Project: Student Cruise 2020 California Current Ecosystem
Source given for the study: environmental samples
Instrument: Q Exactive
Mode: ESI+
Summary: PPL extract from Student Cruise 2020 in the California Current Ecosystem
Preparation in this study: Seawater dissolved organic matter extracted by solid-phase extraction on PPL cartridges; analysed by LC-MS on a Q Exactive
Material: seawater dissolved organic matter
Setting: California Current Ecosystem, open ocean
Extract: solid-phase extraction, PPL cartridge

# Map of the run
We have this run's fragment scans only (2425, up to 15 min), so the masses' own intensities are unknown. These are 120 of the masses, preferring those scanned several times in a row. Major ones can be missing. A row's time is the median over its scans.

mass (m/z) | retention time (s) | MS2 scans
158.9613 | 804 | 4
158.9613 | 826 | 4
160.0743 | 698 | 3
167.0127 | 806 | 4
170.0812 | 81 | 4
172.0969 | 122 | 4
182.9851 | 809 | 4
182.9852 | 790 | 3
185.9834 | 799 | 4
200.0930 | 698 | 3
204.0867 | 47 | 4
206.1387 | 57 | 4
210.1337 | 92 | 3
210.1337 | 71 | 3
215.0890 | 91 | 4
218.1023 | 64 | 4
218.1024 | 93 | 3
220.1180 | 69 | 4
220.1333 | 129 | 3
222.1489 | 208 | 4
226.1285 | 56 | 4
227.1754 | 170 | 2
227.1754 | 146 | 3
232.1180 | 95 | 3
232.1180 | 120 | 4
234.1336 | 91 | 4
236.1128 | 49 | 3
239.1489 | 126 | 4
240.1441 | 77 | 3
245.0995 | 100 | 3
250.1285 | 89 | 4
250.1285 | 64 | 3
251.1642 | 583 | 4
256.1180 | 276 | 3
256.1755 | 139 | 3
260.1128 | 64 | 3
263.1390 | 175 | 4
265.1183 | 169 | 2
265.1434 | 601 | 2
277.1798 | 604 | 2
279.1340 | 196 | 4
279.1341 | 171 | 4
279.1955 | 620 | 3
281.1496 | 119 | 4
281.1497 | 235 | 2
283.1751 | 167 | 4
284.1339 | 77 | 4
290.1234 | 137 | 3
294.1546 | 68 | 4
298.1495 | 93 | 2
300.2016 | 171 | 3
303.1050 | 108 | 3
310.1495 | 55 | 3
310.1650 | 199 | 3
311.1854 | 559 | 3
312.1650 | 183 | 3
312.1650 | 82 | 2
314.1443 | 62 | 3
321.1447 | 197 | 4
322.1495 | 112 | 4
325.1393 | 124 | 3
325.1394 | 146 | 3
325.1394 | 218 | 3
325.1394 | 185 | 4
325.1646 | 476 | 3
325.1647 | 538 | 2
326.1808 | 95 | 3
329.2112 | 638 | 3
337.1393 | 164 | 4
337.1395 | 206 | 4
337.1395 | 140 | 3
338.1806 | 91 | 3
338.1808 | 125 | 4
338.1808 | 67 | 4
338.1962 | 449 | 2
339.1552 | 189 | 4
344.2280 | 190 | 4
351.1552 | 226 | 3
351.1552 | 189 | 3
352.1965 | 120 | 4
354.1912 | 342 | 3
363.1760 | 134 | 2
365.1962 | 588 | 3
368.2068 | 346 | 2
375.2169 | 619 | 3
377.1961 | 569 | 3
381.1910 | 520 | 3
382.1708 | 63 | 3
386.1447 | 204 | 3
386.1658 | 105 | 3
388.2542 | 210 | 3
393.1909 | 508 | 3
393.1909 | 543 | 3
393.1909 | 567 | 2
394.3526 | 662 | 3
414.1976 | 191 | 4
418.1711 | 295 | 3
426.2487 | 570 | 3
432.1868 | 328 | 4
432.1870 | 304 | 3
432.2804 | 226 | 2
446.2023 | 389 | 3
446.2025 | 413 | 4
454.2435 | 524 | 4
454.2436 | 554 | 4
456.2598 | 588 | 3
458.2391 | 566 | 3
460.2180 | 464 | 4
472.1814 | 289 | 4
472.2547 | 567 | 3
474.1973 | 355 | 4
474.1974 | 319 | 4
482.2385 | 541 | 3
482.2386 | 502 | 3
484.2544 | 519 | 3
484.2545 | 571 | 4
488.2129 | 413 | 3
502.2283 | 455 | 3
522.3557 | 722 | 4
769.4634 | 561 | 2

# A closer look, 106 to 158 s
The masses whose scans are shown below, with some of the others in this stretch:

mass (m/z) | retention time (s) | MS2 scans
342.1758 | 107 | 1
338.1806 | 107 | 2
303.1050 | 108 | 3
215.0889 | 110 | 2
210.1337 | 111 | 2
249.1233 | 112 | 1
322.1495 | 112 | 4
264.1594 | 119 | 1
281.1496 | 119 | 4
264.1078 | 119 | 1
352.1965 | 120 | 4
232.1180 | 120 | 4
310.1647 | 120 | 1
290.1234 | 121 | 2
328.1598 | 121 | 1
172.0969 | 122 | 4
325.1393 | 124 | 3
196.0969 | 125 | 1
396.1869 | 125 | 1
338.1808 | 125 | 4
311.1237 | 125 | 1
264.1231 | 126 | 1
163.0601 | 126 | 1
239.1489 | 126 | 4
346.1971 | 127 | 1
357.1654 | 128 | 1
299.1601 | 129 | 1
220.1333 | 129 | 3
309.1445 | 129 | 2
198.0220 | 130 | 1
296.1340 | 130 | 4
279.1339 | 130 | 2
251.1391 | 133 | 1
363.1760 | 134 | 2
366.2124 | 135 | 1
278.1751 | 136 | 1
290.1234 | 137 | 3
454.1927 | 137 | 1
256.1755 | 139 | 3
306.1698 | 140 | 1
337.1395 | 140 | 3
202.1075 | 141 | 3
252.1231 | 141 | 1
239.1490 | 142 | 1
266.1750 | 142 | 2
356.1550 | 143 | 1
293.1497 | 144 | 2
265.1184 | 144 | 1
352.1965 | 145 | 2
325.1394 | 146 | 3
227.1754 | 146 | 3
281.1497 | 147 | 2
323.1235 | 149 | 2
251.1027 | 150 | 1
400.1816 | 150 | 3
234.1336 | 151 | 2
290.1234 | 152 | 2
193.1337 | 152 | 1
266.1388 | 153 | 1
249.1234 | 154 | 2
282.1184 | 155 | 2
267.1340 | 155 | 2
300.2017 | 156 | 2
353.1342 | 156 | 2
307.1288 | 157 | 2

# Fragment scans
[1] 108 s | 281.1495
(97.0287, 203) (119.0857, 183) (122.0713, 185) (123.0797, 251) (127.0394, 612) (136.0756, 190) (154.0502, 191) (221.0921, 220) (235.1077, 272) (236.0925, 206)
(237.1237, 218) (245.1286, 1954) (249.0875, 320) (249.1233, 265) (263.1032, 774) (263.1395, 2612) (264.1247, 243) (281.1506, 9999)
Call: Ion formula C14H21N2O4+; adduct and structure open.
Fragment ions:
- 281.1506 C14H21N2O4+ precursor
- 263.1395 C14H19N2O3+
- 249.1233 C13H17N2O3+
- 245.1286 C14H17N2O2+
- 237.1237 C12H17N2O3+
- 236.0925 C12H14NO4+
- 235.1077 C12H15N2O3+
- 221.0921 C11H13N2O3+
- 154.0502 C7H8NO3+
- 136.0756 C8H10NO+
- 127.0394 C6H7O3+
- 123.0797 C8H11O+
- 119.0857 C9H11+
- 97.0287 C5H5O2+

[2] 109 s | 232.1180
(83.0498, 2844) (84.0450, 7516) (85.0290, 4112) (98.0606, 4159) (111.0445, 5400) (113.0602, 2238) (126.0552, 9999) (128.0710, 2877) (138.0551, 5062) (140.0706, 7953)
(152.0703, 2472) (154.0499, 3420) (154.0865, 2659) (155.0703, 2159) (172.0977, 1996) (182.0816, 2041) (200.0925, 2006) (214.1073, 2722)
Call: Ion formula C10H18NO5+; adduct and structure open.
Fragment ions:
- 214.1073 C10H16NO4+
- 200.0925 C9H14NO4+
- 182.0816 C9H12NO3+
- 172.0977 C8H14NO3+
- 155.0703 C8H11O3+
- 154.0865 C8H12NO2+
- 154.0499 C7H8NO3+
- 152.0703 C8H10NO2+
- 140.0706 C7H10NO2+
- 138.0551 C7H8NO2+
- 128.0710 C6H10NO2+
- 126.0552 C6H8NO2+
- 113.0602 C6H9O2+
- 111.0445 C6H7O2+
- 98.0606 C5H8NO+
- 85.0290 C4H5O2+
- 84.0450 C4H6NO+
- 83.0498 C5H7O+

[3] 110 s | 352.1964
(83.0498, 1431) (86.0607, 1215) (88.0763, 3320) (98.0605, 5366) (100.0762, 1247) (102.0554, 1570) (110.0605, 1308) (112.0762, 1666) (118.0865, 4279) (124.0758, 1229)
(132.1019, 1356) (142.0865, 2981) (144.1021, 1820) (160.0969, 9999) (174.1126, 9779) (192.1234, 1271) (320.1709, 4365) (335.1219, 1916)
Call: Likely formula C15H29NO8 ([M+H]+, ion C15H30NO8+). Likely class: Organooxygen compounds.
Fragment ions:
- 320.1709 C14H26NO7+
- 192.1234 C8H18NO4+
- 174.1126 C8H16NO3+
- 160.0969 C7H14NO3+
- 144.1021 C7H14NO2+
- 142.0865 C7H12NO2+
- 132.1019 C6H14NO2+
- 124.0758 C7H10NO+
- 118.0865 C5H12NO2+
- 112.0762 C6H10NO+
- 110.0605 C6H8NO+
- 102.0554 C4H8NO2+
- 100.0762 C5H10NO+
- 98.0605 C5H8NO+
- 88.0763 C4H10NO+
- 86.0607 C4H8NO+
- 83.0498 C5H7O+

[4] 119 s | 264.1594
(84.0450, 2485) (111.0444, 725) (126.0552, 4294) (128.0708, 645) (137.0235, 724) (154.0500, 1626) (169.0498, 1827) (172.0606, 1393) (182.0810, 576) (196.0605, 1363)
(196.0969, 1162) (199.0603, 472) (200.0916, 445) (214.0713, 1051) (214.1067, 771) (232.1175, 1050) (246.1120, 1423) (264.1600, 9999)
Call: Ion formula C15H22NO3+; adduct and structure open.
Fragment ions:
- 264.1600 C15H22NO3+ precursor
- 196.0969 C10H14NO3+
- 182.0810 C9H12NO3+
- 154.0500 C7H8NO3+
- 137.0235 C7H5O3+
- 128.0708 C6H10NO2+
- 126.0552 C6H8NO2+
- 111.0444 C6H7O2+
- 84.0450 C4H6NO+

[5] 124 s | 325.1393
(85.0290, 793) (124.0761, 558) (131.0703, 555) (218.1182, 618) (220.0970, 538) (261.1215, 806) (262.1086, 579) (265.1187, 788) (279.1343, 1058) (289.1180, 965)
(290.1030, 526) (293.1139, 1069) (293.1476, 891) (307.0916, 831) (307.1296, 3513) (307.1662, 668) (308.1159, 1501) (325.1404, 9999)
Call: Ion formula C15H21N2O6+; adduct and structure open.
Fragment ions:
- 325.1404 C15H21N2O6+ precursor
- 307.1296 C15H19N2O5+
- 293.1139 C14H17N2O5+
- 290.1030 C15H16NO5+
- 289.1180 C15H17N2O4+
- 279.1343 C14H19N2O4+
- 265.1187 C13H17N2O4+
- 262.1086 C14H16NO4+
- 220.0970 C12H14NO3+
- 218.1182 C13H16NO2+
- 131.0703 C6H11O3+
- 124.0761 C7H10NO+
- 85.0290 C4H5O2+

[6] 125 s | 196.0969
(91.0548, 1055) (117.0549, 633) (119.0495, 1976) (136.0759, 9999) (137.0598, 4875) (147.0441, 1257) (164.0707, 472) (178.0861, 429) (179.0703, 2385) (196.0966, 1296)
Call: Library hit: Tyrosine methyl ester; C10H13NO3; [M+H]+; COC(=O)C(N)Cc1ccc(O)cc1. Class: Organic acids and derivatives > Carboxylic acids and derivatives.
Fragment ions:
- 196.0966 C10H14NO3+ precursor
- 179.0703 C10H11O3+
- 147.0441 C9H7O2+
- 137.0598 C8H9O2+
- 136.0759 C8H10NO+ tyrosine immonium
- 119.0495 C8H7O+
- 117.0549 C5H9O3+
- 91.0548 C7H7+ benzyl/tropylium

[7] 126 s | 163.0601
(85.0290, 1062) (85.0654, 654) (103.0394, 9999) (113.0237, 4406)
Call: Ion formula C6H11O5+; adduct and structure open.
Fragment ions:
- 113.0237 C5H5O3+
- 103.0394 C4H7O3+
- 85.0654 C5H9O+
- 85.0290 C4H5O2+

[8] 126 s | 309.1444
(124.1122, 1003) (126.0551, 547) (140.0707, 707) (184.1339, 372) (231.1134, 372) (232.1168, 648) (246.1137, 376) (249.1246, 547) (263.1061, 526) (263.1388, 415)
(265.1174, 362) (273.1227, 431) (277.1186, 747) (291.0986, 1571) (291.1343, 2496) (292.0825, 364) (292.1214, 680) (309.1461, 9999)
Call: Ion formula C15H21N2O5+; adduct and structure open.
Fragment ions:
- 309.1461 C15H21N2O5+ precursor
- 291.1343 C15H19N2O4+
- 277.1186 C14H17N2O4+
- 263.1388 C14H19N2O3+
- 249.1246 C13H17N2O3+
- 246.1137 C14H16NO3+
- 231.1134 C13H15N2O2+
- 184.1339 C10H18NO2+
- 140.0707 C7H10NO2+
- 126.0551 C6H8NO2+
- 124.1122 C8H14N+

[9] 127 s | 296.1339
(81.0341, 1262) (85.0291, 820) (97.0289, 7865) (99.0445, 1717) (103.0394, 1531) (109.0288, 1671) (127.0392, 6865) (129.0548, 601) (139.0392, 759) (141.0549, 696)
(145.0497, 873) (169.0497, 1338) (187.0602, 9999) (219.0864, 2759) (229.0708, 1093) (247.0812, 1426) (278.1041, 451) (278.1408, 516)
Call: Likely formula C11H18O8 ([M+NH4]+, ion C11H22NO8+).
Fragment ions:
- 247.0812 C10H15O7+
- 229.0708 C10H13O6+
- 219.0864 C9H15O6+
- 187.0602 C8H11O5+
- 169.0497 C8H9O4+
- 145.0497 C6H9O4+
- 141.0549 C7H9O3+
- 139.0392 C7H7O3+
- 129.0548 C6H9O3+
- 127.0392 C6H7O3+
- 109.0288 C6H5O2+
- 103.0394 C4H7O3+
- 99.0445 C5H7O2+
- 97.0289 C5H5O2+
- 85.0291 C4H5O2+
- 81.0341 C5H5O+

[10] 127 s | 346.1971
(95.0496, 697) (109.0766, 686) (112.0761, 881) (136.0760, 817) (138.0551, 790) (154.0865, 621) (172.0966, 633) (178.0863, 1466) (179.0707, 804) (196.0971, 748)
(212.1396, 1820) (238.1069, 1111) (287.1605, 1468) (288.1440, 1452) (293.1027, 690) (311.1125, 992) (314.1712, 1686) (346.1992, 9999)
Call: Ion formula probably C15H28N3O6+.
Fragment ions:
- 346.1992 C15H28N3O6+ precursor
- 314.1712 C14H24N3O5+
- 288.1440 C13H22NO6+
- 287.1605 C13H23N2O5+
- 238.1069 C12H16NO4+
- 212.1396 C10H18N3O2+
- 196.0971 C10H14NO3+
- 179.0707 C10H11O3+
- 178.0863 C10H12NO2+
- 172.0966 C8H14NO3+
- 154.0865 C8H12NO2+
- 138.0551 C7H8NO2+
- 136.0760 C8H10NO+
- 112.0761 C6H10NO+
- 109.0766 C6H9N2+
- 95.0496 C6H7O+

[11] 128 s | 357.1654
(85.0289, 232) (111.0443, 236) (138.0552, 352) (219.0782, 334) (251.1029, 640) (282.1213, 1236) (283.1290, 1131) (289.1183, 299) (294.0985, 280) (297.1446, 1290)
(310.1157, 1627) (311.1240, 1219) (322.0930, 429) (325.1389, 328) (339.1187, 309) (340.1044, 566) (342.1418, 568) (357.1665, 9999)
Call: Ion formula probably C16H25N2O7+.
Fragment ions:
- 357.1665 C16H25N2O7+ precursor
- 342.1418 C15H22N2O7+•
- 325.1389 C15H21N2O6+
- 311.1240 C14H19N2O6+
- 310.1157 C14H18N2O6+•
- 297.1446 C14H21N2O5+
- 294.0985 C14H16NO6+
- 289.1183 C15H17N2O4+
- 283.1290 C13H19N2O5+
- 282.1213 C13H18N2O5+•
- 251.1029 C12H15N2O4+
- 138.0552 C7H8NO2+
- 111.0443 C6H7O2+
- 85.0289 C4H5O2+

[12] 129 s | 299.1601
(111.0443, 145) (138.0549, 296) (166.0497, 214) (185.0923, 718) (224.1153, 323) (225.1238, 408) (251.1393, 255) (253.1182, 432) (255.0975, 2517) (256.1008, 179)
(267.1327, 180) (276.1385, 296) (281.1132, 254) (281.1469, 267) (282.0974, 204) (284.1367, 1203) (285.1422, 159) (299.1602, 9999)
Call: Likely formula C14H22N2O5 ([M+H]+, ion C14H23N2O5+).
Fragment ions:
- 299.1602 C14H23N2O5+ precursor
- 284.1367 C13H20N2O5+•
- 255.0975 C11H15N2O5+
- 253.1182 C12H17N2O4+
- 251.1393 C13H19N2O3+
- 225.1238 C11H17N2O3+
- 224.1153 C11H16N2O3+•
- 185.0923 C8H13N2O3+
- 166.0497 C8H8NO3+
- 138.0549 C7H8NO2+
- 111.0443 C6H7O2+

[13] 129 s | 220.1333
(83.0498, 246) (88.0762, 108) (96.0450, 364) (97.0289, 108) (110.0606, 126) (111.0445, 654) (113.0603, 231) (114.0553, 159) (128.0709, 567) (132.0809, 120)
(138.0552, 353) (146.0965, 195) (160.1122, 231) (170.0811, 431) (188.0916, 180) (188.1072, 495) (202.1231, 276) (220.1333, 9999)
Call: Ion formula C13H18NO2+; adduct and structure open.
Fragment ions:
- 220.1333 C13H18NO2+ precursor
- 202.1231 C13H16NO+
- 188.1072 C12H14NO+
- 160.1122 C11H14N+
- 146.0965 C10H12N+
- 138.0552 C7H8NO2+
- 132.0809 C9H10N+
- 128.0709 C6H10NO2+
- 114.0553 C5H8NO2+
- 113.0603 C6H9O2+
- 111.0445 C6H7O2+
- 110.0606 C6H8NO+
- 97.0289 C5H5O2+
- 96.0450 C5H6NO+
- 88.0762 C4H10NO+
- 83.0498 C5H7O+

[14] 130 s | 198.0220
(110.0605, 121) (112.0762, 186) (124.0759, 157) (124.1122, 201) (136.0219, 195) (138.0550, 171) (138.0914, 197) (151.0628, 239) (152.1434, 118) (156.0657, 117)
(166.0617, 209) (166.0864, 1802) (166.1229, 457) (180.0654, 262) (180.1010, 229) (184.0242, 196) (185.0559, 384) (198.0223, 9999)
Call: Low-mass fragments fit 138.0550 C7H8NO2+, 110.0605 C6H8NO+. Formula: undetermined. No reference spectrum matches.

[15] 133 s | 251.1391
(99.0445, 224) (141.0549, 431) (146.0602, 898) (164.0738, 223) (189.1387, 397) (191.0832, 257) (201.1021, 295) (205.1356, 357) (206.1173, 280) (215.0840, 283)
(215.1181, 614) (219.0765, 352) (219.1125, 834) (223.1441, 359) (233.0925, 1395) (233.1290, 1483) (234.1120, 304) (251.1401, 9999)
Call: Likely formula C13H18N2O3 ([M+H]+, ion C13H19N2O3+).
Fragment ions:
- 251.1401 C13H19N2O3+ precursor
- 234.1120 C13H16NO3+
- 233.1290 C13H17N2O2+
- 223.1441 C12H19N2O2+
- 219.1125 C12H15N2O2+
- 215.1181 C13H15N2O+
- 206.1173 C12H16NO2+
- 201.1021 C12H13N2O+
- 189.1387 C12H17N2+
- 146.0602 C9H8NO+
- 141.0549 C7H9O3+
- 99.0445 C5H7O2+

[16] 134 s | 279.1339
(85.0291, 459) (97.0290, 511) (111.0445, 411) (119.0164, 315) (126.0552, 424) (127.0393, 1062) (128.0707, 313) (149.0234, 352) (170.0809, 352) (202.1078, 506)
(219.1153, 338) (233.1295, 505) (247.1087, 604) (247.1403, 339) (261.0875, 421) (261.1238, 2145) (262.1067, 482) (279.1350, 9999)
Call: Ion formula probably C14H19N2O4+.
Fragment ions:
- 279.1350 C14H19N2O4+ precursor
- 261.1238 C14H17N2O3+
- 247.1087 C13H15N2O3+
- 233.1295 C13H17N2O2+
- 202.1078 C9H16NO4+
- 170.0809 C8H12NO3+
- 149.0234 C8H5O3+
- 128.0707 C6H10NO2+
- 127.0393 C6H7O3+
- 126.0552 C6H8NO2+
- 111.0445 C6H7O2+
- 97.0290 C5H5O2+
- 85.0291 C4H5O2+

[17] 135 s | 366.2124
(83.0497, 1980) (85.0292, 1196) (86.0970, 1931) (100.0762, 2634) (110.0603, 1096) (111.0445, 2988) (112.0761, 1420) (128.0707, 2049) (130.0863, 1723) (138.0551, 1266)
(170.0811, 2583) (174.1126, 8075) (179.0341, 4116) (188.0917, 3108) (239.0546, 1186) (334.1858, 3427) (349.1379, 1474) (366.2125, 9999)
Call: Likely formula C16H31NO8 ([M+H]+, ion C16H32NO8+). Likely class: Organooxygen compounds.
Fragment ions:
- 366.2125 C16H32NO8+ precursor
- 334.1858 C15H28NO7+
- 188.0917 C8H14NO4+
- 179.0341 C9H7O4+
- 174.1126 C8H16NO3+
- 170.0811 C8H12NO3+
- 138.0551 C7H8NO2+
- 130.0863 C6H12NO2+
- 128.0707 C6H10NO2+
- 112.0761 C6H10NO+
- 111.0445 C6H7O2+
- 110.0603 C6H8NO+
- 100.0762 C5H10NO+
- 86.0970 C5H12N+
- 85.0292 C4H5O2+
- 83.0497 C5H7O+

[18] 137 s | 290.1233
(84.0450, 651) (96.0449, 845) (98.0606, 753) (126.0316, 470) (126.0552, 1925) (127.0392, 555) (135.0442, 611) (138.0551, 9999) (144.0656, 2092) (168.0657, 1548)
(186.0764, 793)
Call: Ion formula C12H20NO7+; adduct and structure open. Likely class: Organooxygen compounds.
Fragment ions:
- 186.0764 C8H12NO4+
- 168.0657 C8H10NO3+
- 144.0656 C6H10NO3+
- 138.0551 C7H8NO2+
- 135.0442 C8H7O2+
- 127.0392 C6H7O3+
- 126.0552 C6H8NO2+
- 98.0606 C5H8NO+
- 96.0449 C5H6NO+
- 84.0450 C4H6NO+
Structure candidates for C12H19NO7 [M+H]+, most likely first:
- 13% C=C(C)C(=O)OC1OC(CO)C(O)C(O)C1NC(C)=O
- 4% CC(=O)N(C(=O)C1CC1)C1C(O)OC(CO)C(O)C1O (in silico)
- 3% C=C(C)C(=O)OCC1OC(O)C(NC(C)=O)C(O)C1O
- 80% not listed

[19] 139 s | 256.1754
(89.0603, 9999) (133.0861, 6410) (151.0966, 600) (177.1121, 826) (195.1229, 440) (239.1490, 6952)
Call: Best structure, with high confidence: pentaethylene glycol, OCCOCCOCCOCCOCCO (C10H22O6, [M+NH4]+). Likely class: Organooxygen compounds.
Fragment ions:
- 239.1490 C10H23O6+
- 195.1229 C8H19O5+
- 177.1121 C8H17O4+
- 151.0966 C6H15O4+
- 133.0861 C6H13O3+
- 89.0603 C4H9O2+
Structure candidates for C10H22O6 [M+NH4]+, most likely first:
- 91% pentaethylene glycol, OCCOCCOCCOCCOCCO
- 9% not listed

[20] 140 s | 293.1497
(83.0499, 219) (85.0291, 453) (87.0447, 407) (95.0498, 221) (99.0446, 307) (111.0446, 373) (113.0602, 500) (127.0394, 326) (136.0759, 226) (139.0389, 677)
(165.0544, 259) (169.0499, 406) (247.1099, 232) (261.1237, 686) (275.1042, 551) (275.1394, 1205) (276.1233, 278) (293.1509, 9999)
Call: Ion formula C15H21N2O4+; adduct and structure open.
Fragment ions:
- 293.1509 C15H21N2O4+ precursor
- 276.1233 C15H18NO4+
- 275.1394 C15H19N2O3+
- 261.1237 C14H17N2O3+
- 169.0499 C8H9O4+
- 165.0544 C9H9O3+
- 139.0389 C7H7O3+
- 136.0759 C8H10NO+
- 127.0394 C6H7O3+
- 113.0602 C6H9O2+
- 111.0446 C6H7O2+
- 99.0446 C5H7O2+
- 95.0498 C6H7O+
- 87.0447 C4H7O2+
- 85.0291 C4H5O2+
- 83.0499 C5H7O+

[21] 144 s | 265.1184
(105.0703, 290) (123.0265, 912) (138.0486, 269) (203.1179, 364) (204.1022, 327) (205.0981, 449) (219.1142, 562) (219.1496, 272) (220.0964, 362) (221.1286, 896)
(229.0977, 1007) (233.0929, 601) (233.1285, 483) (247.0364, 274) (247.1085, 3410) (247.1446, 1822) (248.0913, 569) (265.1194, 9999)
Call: Ion formula C13H17N2O4+; adduct and structure open.
Fragment ions:
- 265.1194 C13H17N2O4+ precursor
- 248.0913 C13H14NO4+
- 247.1085 C13H15N2O3+
- 233.0929 C12H13N2O3+
- 229.0977 C13H13N2O2+
- 221.1286 C12H17N2O2+
- 220.0964 C12H14NO3+
- 219.1142 C12H15N2O2+
- 205.0981 C11H13N2O2+
- 204.1022 C12H14NO2+
- 203.1179 C12H15N2O+
- 105.0703 C8H9+

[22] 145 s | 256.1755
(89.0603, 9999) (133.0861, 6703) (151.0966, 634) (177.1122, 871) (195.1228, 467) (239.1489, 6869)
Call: Best structure, with high confidence: pentaethylene glycol, OCCOCCOCCOCCOCCO (C10H22O6, [M+NH4]+). Likely class: Organooxygen compounds.
Fragment ions:
- 239.1489 C10H23O6+
- 195.1228 C8H19O5+
- 177.1122 C8H17O4+
- 151.0966 C6H15O4+
- 133.0861 C6H13O3+
- 89.0603 C4H9O2+
Structure candidates for C10H22O6 [M+NH4]+, most likely first:
- 91% pentaethylene glycol, OCCOCCOCCOCCOCCO
- 9% not listed

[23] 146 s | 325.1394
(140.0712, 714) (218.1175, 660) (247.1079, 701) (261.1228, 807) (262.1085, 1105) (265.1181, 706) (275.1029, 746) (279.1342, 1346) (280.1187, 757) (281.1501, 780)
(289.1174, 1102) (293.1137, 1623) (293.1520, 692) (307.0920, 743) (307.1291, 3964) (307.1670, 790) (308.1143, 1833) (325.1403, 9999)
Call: Ion formula C15H21N2O6+; adduct and structure open.
Fragment ions:
- 325.1403 C15H21N2O6+ precursor
- 308.1143 C15H18NO6+
- 307.1291 C15H19N2O5+
- 293.1137 C14H17N2O5+
- 281.1501 C14H21N2O4+
- 280.1187 C14H18NO5+
- 279.1342 C14H19N2O4+
- 275.1029 C14H15N2O4+
- 265.1181 C13H17N2O4+
- 262.1085 C14H16NO4+
- 261.1228 C14H17N2O3+
- 247.1079 C13H15N2O3+
- 218.1175 C13H16NO2+
- 140.0712 C7H10NO2+

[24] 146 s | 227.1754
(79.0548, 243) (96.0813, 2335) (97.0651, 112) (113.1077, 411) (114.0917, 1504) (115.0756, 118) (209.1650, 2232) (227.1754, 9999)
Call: Ion formula C12H23N2O2+; adduct and structure open.
Fragment ions:
- 227.1754 C12H23N2O2+ precursor
- 209.1650 C12H21N2O+
- 115.0756 C6H11O2+
- 114.0917 C6H12NO+
- 113.1077 C6H13N2+
- 97.0651 C6H9O+
- 96.0813 C6H10N+
- 79.0548 C6H7+

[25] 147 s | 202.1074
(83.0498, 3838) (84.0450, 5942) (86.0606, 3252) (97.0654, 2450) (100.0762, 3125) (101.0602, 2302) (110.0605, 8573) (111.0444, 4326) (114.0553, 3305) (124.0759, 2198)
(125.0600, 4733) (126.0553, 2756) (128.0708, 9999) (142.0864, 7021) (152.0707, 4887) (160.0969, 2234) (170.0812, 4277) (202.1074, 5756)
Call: Ion formula C9H16NO4+; adduct and structure open. Possibly formed in the source.
Fragment ions:
- 202.1074 C9H16NO4+ precursor
- 170.0812 C8H12NO3+
- 160.0969 C7H14NO3+
- 152.0707 C8H10NO2+
- 142.0864 C7H12NO2+
- 128.0708 C6H10NO2+
- 126.0553 C6H8NO2+
- 125.0600 C7H9O2+
- 124.0759 C7H10NO+
- 114.0553 C5H8NO2+
- 111.0444 C6H7O2+
- 110.0605 C6H8NO+
- 101.0602 C5H9O2+
- 100.0762 C5H10NO+
- 97.0654 C6H9O+
- 86.0606 C4H8NO+
- 84.0450 C4H6NO+
- 83.0498 C5H7O+

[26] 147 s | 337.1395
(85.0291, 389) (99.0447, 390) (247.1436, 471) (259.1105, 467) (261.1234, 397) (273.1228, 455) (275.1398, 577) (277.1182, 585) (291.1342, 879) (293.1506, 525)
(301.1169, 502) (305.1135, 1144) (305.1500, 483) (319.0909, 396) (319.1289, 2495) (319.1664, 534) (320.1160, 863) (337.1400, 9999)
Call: Likely formula C16H20N2O6 ([M+H]+, ion C16H21N2O6+).
Fragment ions:
- 337.1400 C16H21N2O6+ precursor
- 319.1289 C16H19N2O5+
- 305.1135 C15H17N2O5+
- 293.1506 C15H21N2O4+
- 291.1342 C15H19N2O4+
- 277.1182 C14H17N2O4+
- 275.1398 C15H19N2O3+
- 273.1228 C15H17N2O3+
- 261.1234 C14H17N2O3+
- 247.1436 C14H19N2O2+
- 99.0447 C5H7O2+
- 85.0291 C4H5O2+

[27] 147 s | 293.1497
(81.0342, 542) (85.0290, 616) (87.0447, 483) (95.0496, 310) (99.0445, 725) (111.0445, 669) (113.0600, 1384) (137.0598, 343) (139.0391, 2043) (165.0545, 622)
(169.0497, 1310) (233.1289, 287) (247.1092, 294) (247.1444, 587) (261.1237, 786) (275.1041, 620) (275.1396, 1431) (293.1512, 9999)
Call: Ion formula probably C15H21N2O4+.
Fragment ions:
- 293.1512 C15H21N2O4+ precursor
- 275.1396 C15H19N2O3+
- 261.1237 C14H17N2O3+
- 247.1444 C14H19N2O2+
- 233.1289 C13H17N2O2+
- 169.0497 C8H9O4+
- 165.0545 C9H9O3+
- 139.0391 C7H7O3+
- 137.0598 C8H9O2+
- 113.0600 C6H9O2+
- 111.0445 C6H7O2+
- 99.0445 C5H7O2+
- 95.0496 C6H7O+
- 87.0447 C4H7O2+
- 85.0290 C4H5O2+
- 81.0342 C5H5O+

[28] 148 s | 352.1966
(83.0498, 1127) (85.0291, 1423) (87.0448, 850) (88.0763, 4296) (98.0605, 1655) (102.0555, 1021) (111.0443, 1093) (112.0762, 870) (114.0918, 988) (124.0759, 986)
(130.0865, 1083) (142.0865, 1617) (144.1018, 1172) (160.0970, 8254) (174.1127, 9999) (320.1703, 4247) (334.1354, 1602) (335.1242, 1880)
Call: Likely formula C15H29NO8 ([M+H]+, ion C15H30NO8+). Likely class: Organooxygen compounds.
Fragment ions:
- 320.1703 C14H26NO7+
- 174.1127 C8H16NO3+
- 160.0970 C7H14NO3+
- 144.1018 C7H14NO2+
- 142.0865 C7H12NO2+
- 130.0865 C6H12NO2+
- 124.0759 C7H10NO+
- 114.0918 C6H12NO+
- 112.0762 C6H10NO+
- 111.0443 C6H7O2+
- 102.0555 C4H8NO2+
- 98.0605 C5H8NO+
- 88.0763 C4H10NO+
- 87.0448 C4H7O2+
- 85.0291 C4H5O2+
- 83.0498 C5H7O+

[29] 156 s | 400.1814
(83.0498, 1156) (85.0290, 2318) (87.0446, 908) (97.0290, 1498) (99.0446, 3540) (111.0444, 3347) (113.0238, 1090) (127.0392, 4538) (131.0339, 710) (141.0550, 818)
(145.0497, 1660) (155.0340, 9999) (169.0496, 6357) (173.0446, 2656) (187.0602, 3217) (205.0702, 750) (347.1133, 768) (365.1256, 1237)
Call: Likely formula C15H26O11 ([M+NH4]+, ion C15H30NO11+). Likely class: Organooxygen compounds.
Fragment ions:
- 205.0702 C8H13O6+
- 187.0602 C8H11O5+
- 173.0446 C7H9O5+
- 169.0496 C8H9O4+
- 155.0340 C7H7O4+
- 145.0497 C6H9O4+
- 141.0550 C7H9O3+
- 131.0339 C5H7O4+
- 127.0392 C6H7O3+
- 113.0238 C5H5O3+
- 111.0444 C6H7O2+
- 99.0446 C5H7O2+
- 97.0290 C5H5O2+
- 87.0446 C4H7O2+
- 85.0290 C4H5O2+
- 83.0498 C5H7O+

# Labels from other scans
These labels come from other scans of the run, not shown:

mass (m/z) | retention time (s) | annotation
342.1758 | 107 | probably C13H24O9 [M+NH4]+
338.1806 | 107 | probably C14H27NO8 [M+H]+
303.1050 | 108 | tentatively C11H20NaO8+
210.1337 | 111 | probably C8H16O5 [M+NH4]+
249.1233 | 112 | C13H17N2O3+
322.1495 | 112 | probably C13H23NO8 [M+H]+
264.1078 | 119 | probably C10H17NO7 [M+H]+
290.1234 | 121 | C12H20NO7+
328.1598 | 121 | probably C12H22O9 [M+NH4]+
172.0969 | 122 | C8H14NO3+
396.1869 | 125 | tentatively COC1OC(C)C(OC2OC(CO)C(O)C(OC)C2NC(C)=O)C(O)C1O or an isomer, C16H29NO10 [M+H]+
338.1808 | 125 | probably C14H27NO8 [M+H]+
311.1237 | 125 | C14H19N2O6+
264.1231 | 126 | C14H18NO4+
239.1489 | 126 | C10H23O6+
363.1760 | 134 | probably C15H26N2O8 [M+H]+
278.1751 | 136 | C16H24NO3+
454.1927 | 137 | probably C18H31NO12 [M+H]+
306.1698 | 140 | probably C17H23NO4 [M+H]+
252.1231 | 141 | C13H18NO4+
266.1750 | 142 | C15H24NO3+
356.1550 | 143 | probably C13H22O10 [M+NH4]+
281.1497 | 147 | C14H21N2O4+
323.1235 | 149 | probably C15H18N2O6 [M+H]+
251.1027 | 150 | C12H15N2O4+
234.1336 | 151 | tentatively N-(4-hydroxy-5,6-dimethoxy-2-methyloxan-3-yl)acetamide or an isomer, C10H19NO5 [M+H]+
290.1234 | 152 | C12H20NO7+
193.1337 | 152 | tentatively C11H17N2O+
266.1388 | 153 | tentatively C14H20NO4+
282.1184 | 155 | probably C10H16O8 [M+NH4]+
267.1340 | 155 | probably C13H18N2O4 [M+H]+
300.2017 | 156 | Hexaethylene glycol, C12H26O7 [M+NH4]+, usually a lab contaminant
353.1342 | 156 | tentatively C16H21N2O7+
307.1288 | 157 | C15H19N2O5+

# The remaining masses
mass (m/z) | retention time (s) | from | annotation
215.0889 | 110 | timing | probably [M+Na]+ of the molecule that gives 210.1337 (C8H16O5)
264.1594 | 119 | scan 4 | C15H22NO3+
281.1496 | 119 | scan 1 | C14H21N2O4+
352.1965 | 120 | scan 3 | probably C15H29NO8 [M+H]+
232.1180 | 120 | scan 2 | C10H18NO5+
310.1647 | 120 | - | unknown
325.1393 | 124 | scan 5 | C15H21N2O6+
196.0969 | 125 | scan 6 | putatively Tyrosine methyl ester, C10H13NO3 [M+H]+
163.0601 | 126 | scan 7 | C6H11O5+
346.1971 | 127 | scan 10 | tentatively C15H28N3O6+
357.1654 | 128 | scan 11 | tentatively C16H25N2O7+
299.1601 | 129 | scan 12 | probably C14H22N2O5 [M+H]+
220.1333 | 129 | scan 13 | C13H18NO2+
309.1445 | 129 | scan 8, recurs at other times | C15H21N2O5+ (perhaps background, or a peak's tail)
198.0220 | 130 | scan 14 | unknown
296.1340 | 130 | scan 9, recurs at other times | probably C11H18O8 [M+NH4]+ (perhaps background, or a peak's tail)
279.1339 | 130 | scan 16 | tentatively C14H19N2O4+
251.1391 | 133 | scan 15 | probably C13H18N2O3 [M+H]+
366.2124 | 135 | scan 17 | probably C16H31NO8 [M+H]+
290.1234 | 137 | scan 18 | C12H20NO7+
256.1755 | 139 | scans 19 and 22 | pentaethylene glycol, C10H22O6 [M+NH4]+, usually a lab contaminant
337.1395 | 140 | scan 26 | probably C16H20N2O6 [M+H]+
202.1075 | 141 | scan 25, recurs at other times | C9H16NO4+ (perhaps background, or a peak's tail)
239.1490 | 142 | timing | probably [M+H]+ of the molecule that gives 256.1755 (pentaethylene glycol), usually a lab contaminant
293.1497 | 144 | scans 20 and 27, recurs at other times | C15H21N2O4+ (perhaps background, or a peak's tail)
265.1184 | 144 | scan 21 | C13H17N2O4+
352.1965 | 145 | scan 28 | probably C15H29NO8 [M+H]+
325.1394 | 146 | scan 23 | C15H21N2O6+
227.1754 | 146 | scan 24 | C12H23N2O2+
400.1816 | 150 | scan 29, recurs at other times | probably C15H26O11 [M+NH4]+ (perhaps background, or a peak's tail)
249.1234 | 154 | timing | probably [M+H-H2O]+ of the molecule that gives 267.1340 (C13H18N2O4)

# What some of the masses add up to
- At 111 s, 2 masses probably come from one molecule, C8H16O5: 210.1337 [M+NH4]+ and 215.0889 [M+Na]+.
- At 139 s, 2 masses probably come from one molecule, pentaethylene glycol (C10H22O6), usually a lab contaminant: 256.1755 [M+NH4]+ and 239.1490 [M+H]+.
- At 155 s, 2 masses probably come from one molecule, C13H18N2O4: 267.1340 [M+H]+ and 249.1234 [M+H-H2O]+.